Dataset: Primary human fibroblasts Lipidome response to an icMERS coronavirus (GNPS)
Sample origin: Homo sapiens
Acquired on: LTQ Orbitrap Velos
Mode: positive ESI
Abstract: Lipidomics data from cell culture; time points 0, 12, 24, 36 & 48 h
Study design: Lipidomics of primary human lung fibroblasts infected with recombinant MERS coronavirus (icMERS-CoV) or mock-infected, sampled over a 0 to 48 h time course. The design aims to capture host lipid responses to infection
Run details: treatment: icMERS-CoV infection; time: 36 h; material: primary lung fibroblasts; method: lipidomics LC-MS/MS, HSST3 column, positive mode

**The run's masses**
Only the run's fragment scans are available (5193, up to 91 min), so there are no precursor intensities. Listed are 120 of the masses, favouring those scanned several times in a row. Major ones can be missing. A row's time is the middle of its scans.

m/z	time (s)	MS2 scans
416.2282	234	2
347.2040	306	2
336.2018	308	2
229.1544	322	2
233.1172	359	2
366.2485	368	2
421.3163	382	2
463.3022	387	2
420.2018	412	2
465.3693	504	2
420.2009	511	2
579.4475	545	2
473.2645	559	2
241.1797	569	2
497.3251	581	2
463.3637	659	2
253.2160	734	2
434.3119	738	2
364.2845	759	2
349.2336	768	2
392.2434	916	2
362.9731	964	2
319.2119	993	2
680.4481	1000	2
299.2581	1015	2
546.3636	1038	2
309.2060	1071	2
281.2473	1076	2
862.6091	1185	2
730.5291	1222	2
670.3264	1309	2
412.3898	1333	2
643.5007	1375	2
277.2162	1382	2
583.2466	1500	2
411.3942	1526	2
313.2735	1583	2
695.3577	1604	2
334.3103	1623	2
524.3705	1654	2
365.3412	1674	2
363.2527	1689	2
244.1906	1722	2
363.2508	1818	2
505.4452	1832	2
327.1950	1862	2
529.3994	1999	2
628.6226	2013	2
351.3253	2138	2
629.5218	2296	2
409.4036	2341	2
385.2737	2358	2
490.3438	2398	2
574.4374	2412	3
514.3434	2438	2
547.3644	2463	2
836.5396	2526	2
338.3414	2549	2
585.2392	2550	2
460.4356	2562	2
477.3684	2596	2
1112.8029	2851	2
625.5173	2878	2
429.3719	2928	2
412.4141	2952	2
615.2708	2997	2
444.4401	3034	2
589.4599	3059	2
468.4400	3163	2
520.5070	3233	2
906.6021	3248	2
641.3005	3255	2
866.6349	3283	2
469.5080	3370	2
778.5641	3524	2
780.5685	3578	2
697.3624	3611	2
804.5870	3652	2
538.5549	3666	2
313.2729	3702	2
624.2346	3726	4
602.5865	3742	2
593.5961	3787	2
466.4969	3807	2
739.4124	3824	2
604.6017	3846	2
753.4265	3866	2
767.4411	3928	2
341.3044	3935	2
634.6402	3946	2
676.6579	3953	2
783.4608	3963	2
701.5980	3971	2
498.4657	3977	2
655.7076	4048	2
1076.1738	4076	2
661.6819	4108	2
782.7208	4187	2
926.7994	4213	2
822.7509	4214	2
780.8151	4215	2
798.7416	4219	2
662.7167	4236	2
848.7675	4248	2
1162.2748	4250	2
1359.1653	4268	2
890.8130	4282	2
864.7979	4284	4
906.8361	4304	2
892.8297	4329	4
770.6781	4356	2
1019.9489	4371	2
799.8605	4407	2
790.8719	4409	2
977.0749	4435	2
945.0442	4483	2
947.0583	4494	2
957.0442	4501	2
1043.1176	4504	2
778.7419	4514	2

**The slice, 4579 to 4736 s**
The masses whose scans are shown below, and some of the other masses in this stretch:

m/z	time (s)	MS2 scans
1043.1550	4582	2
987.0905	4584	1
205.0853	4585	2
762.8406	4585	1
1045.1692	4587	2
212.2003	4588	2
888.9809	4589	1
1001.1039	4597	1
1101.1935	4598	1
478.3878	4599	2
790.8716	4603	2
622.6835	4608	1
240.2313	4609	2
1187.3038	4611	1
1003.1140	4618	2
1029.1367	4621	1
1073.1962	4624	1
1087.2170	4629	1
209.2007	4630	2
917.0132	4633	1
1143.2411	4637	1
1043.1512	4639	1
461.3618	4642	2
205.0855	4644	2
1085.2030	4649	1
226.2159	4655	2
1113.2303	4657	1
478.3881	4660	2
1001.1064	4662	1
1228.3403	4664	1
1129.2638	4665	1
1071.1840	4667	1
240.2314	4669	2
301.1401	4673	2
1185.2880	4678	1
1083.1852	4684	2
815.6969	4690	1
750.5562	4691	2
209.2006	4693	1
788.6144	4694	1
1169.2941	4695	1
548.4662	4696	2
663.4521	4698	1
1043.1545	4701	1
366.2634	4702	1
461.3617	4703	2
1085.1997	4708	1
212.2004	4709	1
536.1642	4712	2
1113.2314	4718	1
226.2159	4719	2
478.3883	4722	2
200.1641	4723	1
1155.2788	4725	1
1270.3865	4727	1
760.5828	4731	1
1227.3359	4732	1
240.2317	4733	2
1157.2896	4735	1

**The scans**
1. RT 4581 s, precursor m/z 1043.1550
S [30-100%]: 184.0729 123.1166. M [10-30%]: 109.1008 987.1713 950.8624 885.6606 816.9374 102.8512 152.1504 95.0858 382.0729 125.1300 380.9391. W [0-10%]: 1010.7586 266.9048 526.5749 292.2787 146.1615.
Small ions: 123.1166 C9H15+, 109.1008 C8H13+, 95.0858 C7H11+. No confident formula. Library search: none.

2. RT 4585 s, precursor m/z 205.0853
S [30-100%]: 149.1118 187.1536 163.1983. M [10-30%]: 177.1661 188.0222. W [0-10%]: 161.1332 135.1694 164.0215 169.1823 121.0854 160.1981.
Composition C12H13O3+; not identified further. This scan alone may not settle the call. Some main peaks are unassigned, so the spectrum may be mixed.

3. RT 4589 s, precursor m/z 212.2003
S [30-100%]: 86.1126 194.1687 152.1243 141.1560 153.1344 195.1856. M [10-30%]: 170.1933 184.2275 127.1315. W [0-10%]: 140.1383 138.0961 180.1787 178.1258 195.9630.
Tentative composition C13H26NO+. Some main peaks are unassigned, so the spectrum may be mixed.

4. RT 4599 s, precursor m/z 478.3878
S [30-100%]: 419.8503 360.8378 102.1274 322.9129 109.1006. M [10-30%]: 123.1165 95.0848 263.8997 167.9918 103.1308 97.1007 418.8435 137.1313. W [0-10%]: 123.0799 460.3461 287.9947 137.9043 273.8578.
Small ions: 123.1165 C9H15+, 109.1006 C8H13+, 102.1274 C6H16N+, 97.1007 C7H13+. No confident formula. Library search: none.

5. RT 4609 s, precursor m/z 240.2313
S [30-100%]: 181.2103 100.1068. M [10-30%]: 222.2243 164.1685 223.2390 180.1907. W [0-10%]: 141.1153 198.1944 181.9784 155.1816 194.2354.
Tentative composition C15H30NO+. This scan alone may not settle the call. Some main peaks are unassigned, so the spectrum may be mixed.

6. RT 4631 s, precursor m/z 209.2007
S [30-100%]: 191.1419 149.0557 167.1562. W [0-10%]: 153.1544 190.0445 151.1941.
Composition C13H25N2+; not identified further. This scan alone may not settle the call. Some main peaks are unassigned, so the spectrum may be mixed.

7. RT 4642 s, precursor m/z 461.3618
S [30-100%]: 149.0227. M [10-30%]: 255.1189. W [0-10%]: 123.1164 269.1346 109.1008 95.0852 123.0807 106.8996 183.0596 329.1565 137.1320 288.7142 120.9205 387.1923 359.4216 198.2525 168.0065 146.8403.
Likely formula C29H48O4 ([M+H]+, ion C29H49O4+). This scan alone may not settle the call.
Peaks:
  149.0227 C8H5O3+
  123.1164 C9H15+
  123.0807 C8H11O+
  109.1008 C8H13+
  95.0852 C7H11+
Possible structures for C29H48O4 [M+H]+ (probability):
  0.22 1-O-decyl 2-O-undecyl benzene-1,2-dicarboxylate, CCCCCCCCCCCOC(=O)c1ccccc1C(=O)OCCCCCCCCCC
  0.04 CCCCCCCCCCCCCCOC(=O)c1ccccc1C(=O)OC(C(C)C)C(C)C
  0.03 2-O-heptan-2-yl 1-O-tetradecyl benzene-1,2-dicarboxylate, CCCCCCCCCCCCCCOC(=O)c1ccccc1C(=O)OC(C)CCCCC
  0.03 1-O-decyl 2-O-(9-methyldecyl) benzene-1,2-dicarboxylate, CCCCCCCCCCOC(=O)c1ccccc1C(=O)OCCCCCCCCC(C)C
  0.68 something else

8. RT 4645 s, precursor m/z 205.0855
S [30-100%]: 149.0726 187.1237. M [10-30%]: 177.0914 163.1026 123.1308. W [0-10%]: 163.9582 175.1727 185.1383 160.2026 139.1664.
Tentative composition C12H13O3+. This scan alone may not settle the call. Some main peaks are unassigned, so the spectrum may be mixed.

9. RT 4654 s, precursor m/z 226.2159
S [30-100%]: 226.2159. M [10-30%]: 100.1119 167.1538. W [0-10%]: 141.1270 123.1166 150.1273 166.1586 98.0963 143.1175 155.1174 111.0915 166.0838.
Tentative composition C14H28NO+. This spectrum alone may not be enough to confirm it.
Peaks:
  226.2159 C14H28NO+ precursor
  166.1586 C11H20N+ (C3H8O lost)
  141.1270 C9H17O+ (C5H11N lost)
  123.1166 C9H15+
  100.1119 C6H14N+
  98.0963 C6H12N+

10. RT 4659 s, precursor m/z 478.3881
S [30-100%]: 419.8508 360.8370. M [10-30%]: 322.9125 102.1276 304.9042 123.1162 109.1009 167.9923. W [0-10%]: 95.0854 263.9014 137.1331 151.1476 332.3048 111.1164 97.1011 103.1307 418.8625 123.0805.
Tentative composition C29H52NO4+. This scan alone may not settle the call. Some main peaks are unassigned, so the spectrum may be mixed.

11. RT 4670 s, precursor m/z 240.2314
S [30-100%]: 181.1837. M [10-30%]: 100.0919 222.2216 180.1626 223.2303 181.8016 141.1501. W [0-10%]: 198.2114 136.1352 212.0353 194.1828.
Tentative composition C15H30NO+.

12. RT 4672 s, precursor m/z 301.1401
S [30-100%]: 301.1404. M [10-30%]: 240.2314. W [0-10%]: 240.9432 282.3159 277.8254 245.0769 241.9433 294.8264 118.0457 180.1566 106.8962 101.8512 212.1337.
Composition C16H22NaO4+; not identified further. This ion alone may not settle the call.

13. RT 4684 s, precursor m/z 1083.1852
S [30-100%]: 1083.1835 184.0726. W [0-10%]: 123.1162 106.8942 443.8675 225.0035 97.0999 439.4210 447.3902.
Small ions: 123.1162 C9H15+, 97.0999 C7H13+. No confident formula. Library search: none.

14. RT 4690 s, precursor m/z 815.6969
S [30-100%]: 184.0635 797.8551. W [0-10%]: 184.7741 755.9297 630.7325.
Tentative composition C47H96N2O6P+.

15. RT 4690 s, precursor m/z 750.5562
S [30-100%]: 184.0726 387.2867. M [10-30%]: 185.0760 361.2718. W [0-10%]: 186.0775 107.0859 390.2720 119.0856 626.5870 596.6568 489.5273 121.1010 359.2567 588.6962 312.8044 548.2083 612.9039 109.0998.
Small ions: 121.1010 C9H13+, 119.0856 C9H11+, 107.0859 C8H11+. No confident formula. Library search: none.

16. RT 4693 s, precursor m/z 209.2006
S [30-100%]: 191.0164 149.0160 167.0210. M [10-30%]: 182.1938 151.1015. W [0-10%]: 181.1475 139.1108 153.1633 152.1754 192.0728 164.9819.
Composition C13H25N2+; not identified further. This scan alone may not settle the call. Some main peaks are unassigned, so the spectrum may be mixed.

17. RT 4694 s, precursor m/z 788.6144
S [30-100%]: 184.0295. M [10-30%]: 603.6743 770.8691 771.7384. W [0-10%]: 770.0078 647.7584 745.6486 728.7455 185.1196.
A weak lead: PC 36:1, C44H86NO8P, [M+H]+.
Peaks:
  603.6743 C43H87+

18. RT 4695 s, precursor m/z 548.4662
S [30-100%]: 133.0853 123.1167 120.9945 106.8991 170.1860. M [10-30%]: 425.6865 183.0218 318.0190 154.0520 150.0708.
Tentative composition C34H62NO4+. This scan alone may not settle the call.

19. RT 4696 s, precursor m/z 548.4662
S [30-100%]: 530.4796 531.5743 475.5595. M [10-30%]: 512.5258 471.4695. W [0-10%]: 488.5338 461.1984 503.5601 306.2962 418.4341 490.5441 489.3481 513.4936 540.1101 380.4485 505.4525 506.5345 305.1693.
Tentative composition C34H62NO4+. This scan alone may not settle the call.

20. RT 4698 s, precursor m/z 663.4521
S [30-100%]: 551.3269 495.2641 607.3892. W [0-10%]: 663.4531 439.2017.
[M+H]+ of C42H63O4P; probably Tris(2,4-di-tert-butylphenyl)phosphate, CC(C)(C)c1ccc(OP(=O)(Oc2ccc(C(C)(C)C)cc2C(C)(C)C)Oc2ccc(C(C)(C)C)cc2C(C)(C)C)c(C(C)(C)C)c1 or a near isomer. Likely class: Organic phosphoric acids and derivatives.
Peaks:
  663.4531 C42H64O4P+ precursor
  607.3892 C38H56O4P+ (C4H8 lost)
  551.3269 C34H48O4P+
  495.2641 C30H40O4P+
  439.2017 C26H32O4P+
Possible structures for C42H63O4P [M+H]+ (probability):
  0.49 Tris(2,4-di-tert-butylphenyl)phosphate, CC(C)(C)c1ccc(OP(=O)(Oc2ccc(C(C)(C)C)cc2C(C)(C)C)Oc2ccc(C(C)(C)C)cc2C(C)(C)C)c(C(C)(C)C)c1
  0.04 tris(3,5-ditert-butylphenyl) phosphate, CC(C)(C)c1cc(OP(=O)(Oc2cc(C(C)(C)C)cc(C(C)(C)C)c2)Oc2cc(C(C)(C)C)cc(C(C)(C)C)c2)cc(C(C)(C)C)c1
  0.47 something else

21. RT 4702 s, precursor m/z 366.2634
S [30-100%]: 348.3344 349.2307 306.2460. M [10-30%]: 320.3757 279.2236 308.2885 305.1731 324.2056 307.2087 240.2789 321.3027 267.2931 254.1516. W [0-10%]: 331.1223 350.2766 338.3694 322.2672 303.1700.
Tentative composition C21H36NO4+. Some main peaks are unassigned, so the spectrum may be mixed.

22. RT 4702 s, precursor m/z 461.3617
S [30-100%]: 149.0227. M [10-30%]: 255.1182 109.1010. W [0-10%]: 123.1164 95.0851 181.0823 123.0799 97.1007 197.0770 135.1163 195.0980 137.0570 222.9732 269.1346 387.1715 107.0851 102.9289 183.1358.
Likely formula C29H48O4 ([M+H]+, ion C29H49O4+). This scan alone may not settle the call.
Peaks:
  149.0227 C8H5O3+
  135.1163 C10H15+
  123.1164 C9H15+
  123.0799 C8H11O+
  109.1010 C8H13+
  107.0851 C8H11+
  97.1007 C7H13+
  95.0851 C7H11+

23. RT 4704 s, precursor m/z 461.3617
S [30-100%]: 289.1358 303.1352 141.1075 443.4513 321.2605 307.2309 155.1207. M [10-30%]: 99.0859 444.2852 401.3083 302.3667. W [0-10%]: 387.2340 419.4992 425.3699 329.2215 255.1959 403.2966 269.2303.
Tentative composition C29H49O4+. This scan alone may not settle the call. Some main peaks are unassigned, so the spectrum may be mixed.

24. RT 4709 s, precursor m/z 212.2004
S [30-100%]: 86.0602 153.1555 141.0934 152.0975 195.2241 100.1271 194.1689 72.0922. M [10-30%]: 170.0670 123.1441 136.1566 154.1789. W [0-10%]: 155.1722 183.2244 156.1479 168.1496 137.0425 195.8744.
Tentative composition C13H26NO+. Some main peaks are unassigned, so the spectrum may be mixed.

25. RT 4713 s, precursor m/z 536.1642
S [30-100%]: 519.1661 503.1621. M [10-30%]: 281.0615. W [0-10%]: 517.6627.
Likely siloxane background ion. This scan alone may not settle the call.

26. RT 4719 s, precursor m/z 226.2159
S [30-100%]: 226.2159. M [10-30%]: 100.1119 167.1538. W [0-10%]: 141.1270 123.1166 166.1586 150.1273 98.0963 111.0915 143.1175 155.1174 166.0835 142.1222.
Tentative composition C14H28NO+. This spectrum alone may not be enough to confirm it.
Peaks:
  226.2159 C14H28NO+ precursor
  166.1586 C11H20N+ (C3H8O lost)
  141.1270 C9H17O+ (C5H11N lost)
  123.1166 C9H15+
  100.1119 C6H14N+
  98.0963 C6H12N+

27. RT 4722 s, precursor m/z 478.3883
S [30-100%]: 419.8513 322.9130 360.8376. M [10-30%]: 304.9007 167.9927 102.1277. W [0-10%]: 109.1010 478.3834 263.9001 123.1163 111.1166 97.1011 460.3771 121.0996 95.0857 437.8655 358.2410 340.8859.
Small ions: 123.1163 C9H15+, 111.1166 C8H15+, 109.1010 C8H13+, 102.1277 C6H16N+, 97.1011 C7H13+. No confident formula. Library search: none.

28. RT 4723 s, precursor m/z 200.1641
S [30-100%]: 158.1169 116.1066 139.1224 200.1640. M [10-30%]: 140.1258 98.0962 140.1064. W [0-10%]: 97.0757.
Likely formula C11H21NO2 ([M+H]+, ion C11H22NO2+).
Peaks:
  200.1640 C11H22NO2+ precursor
  158.1169 C8H16NO2+ (C3H6 lost)
  140.1064 C8H14NO+ (C3H8O lost)
  116.1066 C6H14NO+ (C5H8O lost)
  98.0962 C6H12N+

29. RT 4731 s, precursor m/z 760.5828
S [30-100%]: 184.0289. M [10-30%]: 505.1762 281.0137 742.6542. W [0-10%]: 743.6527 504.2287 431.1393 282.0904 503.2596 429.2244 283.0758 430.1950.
Tentative composition C42H83NO8P+.

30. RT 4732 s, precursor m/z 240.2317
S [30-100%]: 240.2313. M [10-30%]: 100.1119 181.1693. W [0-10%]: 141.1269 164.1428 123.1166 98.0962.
Tentative composition C15H30NO+.
Peaks:
  240.2313 C15H30NO+ precursor
  141.1269 C9H17O+ (C6H13N lost)
  123.1166 C9H15+
  100.1119 C6H14N+

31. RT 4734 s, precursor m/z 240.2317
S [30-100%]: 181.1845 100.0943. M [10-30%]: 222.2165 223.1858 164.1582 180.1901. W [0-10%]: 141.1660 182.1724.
Tentative composition C15H30NO+. This scan alone may not settle the call. Some main peaks are unassigned, so the spectrum may be mixed.

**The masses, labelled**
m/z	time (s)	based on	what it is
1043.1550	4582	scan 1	unknown
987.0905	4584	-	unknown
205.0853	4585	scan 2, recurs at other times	probably C12H13O3+ (the spectrum may be mixed) (perhaps background, or a peak's tail)
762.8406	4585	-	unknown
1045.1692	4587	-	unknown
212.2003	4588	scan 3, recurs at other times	tentatively C13H26NO+ (the spectrum may be mixed) (perhaps background, or a peak's tail)
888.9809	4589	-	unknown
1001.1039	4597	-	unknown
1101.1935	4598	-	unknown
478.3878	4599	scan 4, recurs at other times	unknown (perhaps background, or a peak's tail)
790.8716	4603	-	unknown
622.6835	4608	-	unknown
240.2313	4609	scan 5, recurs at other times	tentatively C15H30NO+ (the spectrum may be mixed) (perhaps background, or a peak's tail)
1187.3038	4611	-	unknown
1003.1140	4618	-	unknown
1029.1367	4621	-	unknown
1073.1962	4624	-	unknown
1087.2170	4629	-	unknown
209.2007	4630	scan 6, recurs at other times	probably C13H25N2+ (the spectrum may be mixed) (perhaps background, or a peak's tail)
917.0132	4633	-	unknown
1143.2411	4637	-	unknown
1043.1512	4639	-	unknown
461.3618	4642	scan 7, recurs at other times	probably C29H48O4 [M+H]+ (perhaps background, or a peak's tail)
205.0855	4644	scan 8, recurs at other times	tentatively C12H13O3+ (the spectrum may be mixed) (perhaps background, or a peak's tail)
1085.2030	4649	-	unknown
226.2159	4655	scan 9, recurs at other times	tentatively C14H28NO+ (perhaps background, or a peak's tail)
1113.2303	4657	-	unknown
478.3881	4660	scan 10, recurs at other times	tentatively C29H52NO4+ (the spectrum may be mixed) (perhaps background, or a peak's tail)
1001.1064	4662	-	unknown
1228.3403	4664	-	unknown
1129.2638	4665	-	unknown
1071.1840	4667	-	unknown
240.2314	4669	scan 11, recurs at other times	tentatively C15H30NO+ (perhaps background, or a peak's tail)
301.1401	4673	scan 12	probably C16H22NaO4+
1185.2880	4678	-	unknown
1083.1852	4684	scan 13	unknown
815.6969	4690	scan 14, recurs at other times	tentatively C47H96N2O6P+ (perhaps background, or a peak's tail)
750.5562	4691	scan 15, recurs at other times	unknown (perhaps background, or a peak's tail)
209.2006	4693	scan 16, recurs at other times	probably C13H25N2+ (the spectrum may be mixed) (perhaps background, or a peak's tail)
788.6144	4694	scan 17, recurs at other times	tentatively PC 36:1, C44H86NO8P [M+H]+ (perhaps background, or a peak's tail)
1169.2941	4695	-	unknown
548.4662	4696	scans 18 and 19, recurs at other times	tentatively C34H62NO4+ (perhaps background, or a peak's tail)
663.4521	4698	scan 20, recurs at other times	likely Tris(2,4-di-tert-butylphenyl)phosphate or an isomer, C42H63O4P [M+H]+, usually a lab contaminant (perhaps background, or a peak's tail)
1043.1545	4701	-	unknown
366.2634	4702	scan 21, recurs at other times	tentatively C21H36NO4+ (the spectrum may be mixed) (perhaps background, or a peak's tail)
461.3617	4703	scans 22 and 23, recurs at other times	probably C29H48O4 [M+H]+ (perhaps background, or a peak's tail)
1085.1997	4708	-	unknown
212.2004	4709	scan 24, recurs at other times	tentatively C13H26NO+ (the spectrum may be mixed) (perhaps background, or a peak's tail)
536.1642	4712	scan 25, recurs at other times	probably a siloxane background ion (perhaps background, or a peak's tail)
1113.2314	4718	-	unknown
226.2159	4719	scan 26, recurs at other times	tentatively C14H28NO+ (perhaps background, or a peak's tail)
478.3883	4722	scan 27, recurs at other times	unknown (perhaps background, or a peak's tail)
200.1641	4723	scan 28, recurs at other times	probably C11H21NO2 [M+H]+ (perhaps background, or a peak's tail)
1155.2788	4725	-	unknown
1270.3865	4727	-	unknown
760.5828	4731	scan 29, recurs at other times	tentatively C42H83NO8P+ (perhaps background, or a peak's tail)
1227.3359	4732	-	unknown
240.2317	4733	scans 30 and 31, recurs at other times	tentatively C15H30NO+ (perhaps background, or a peak's tail)
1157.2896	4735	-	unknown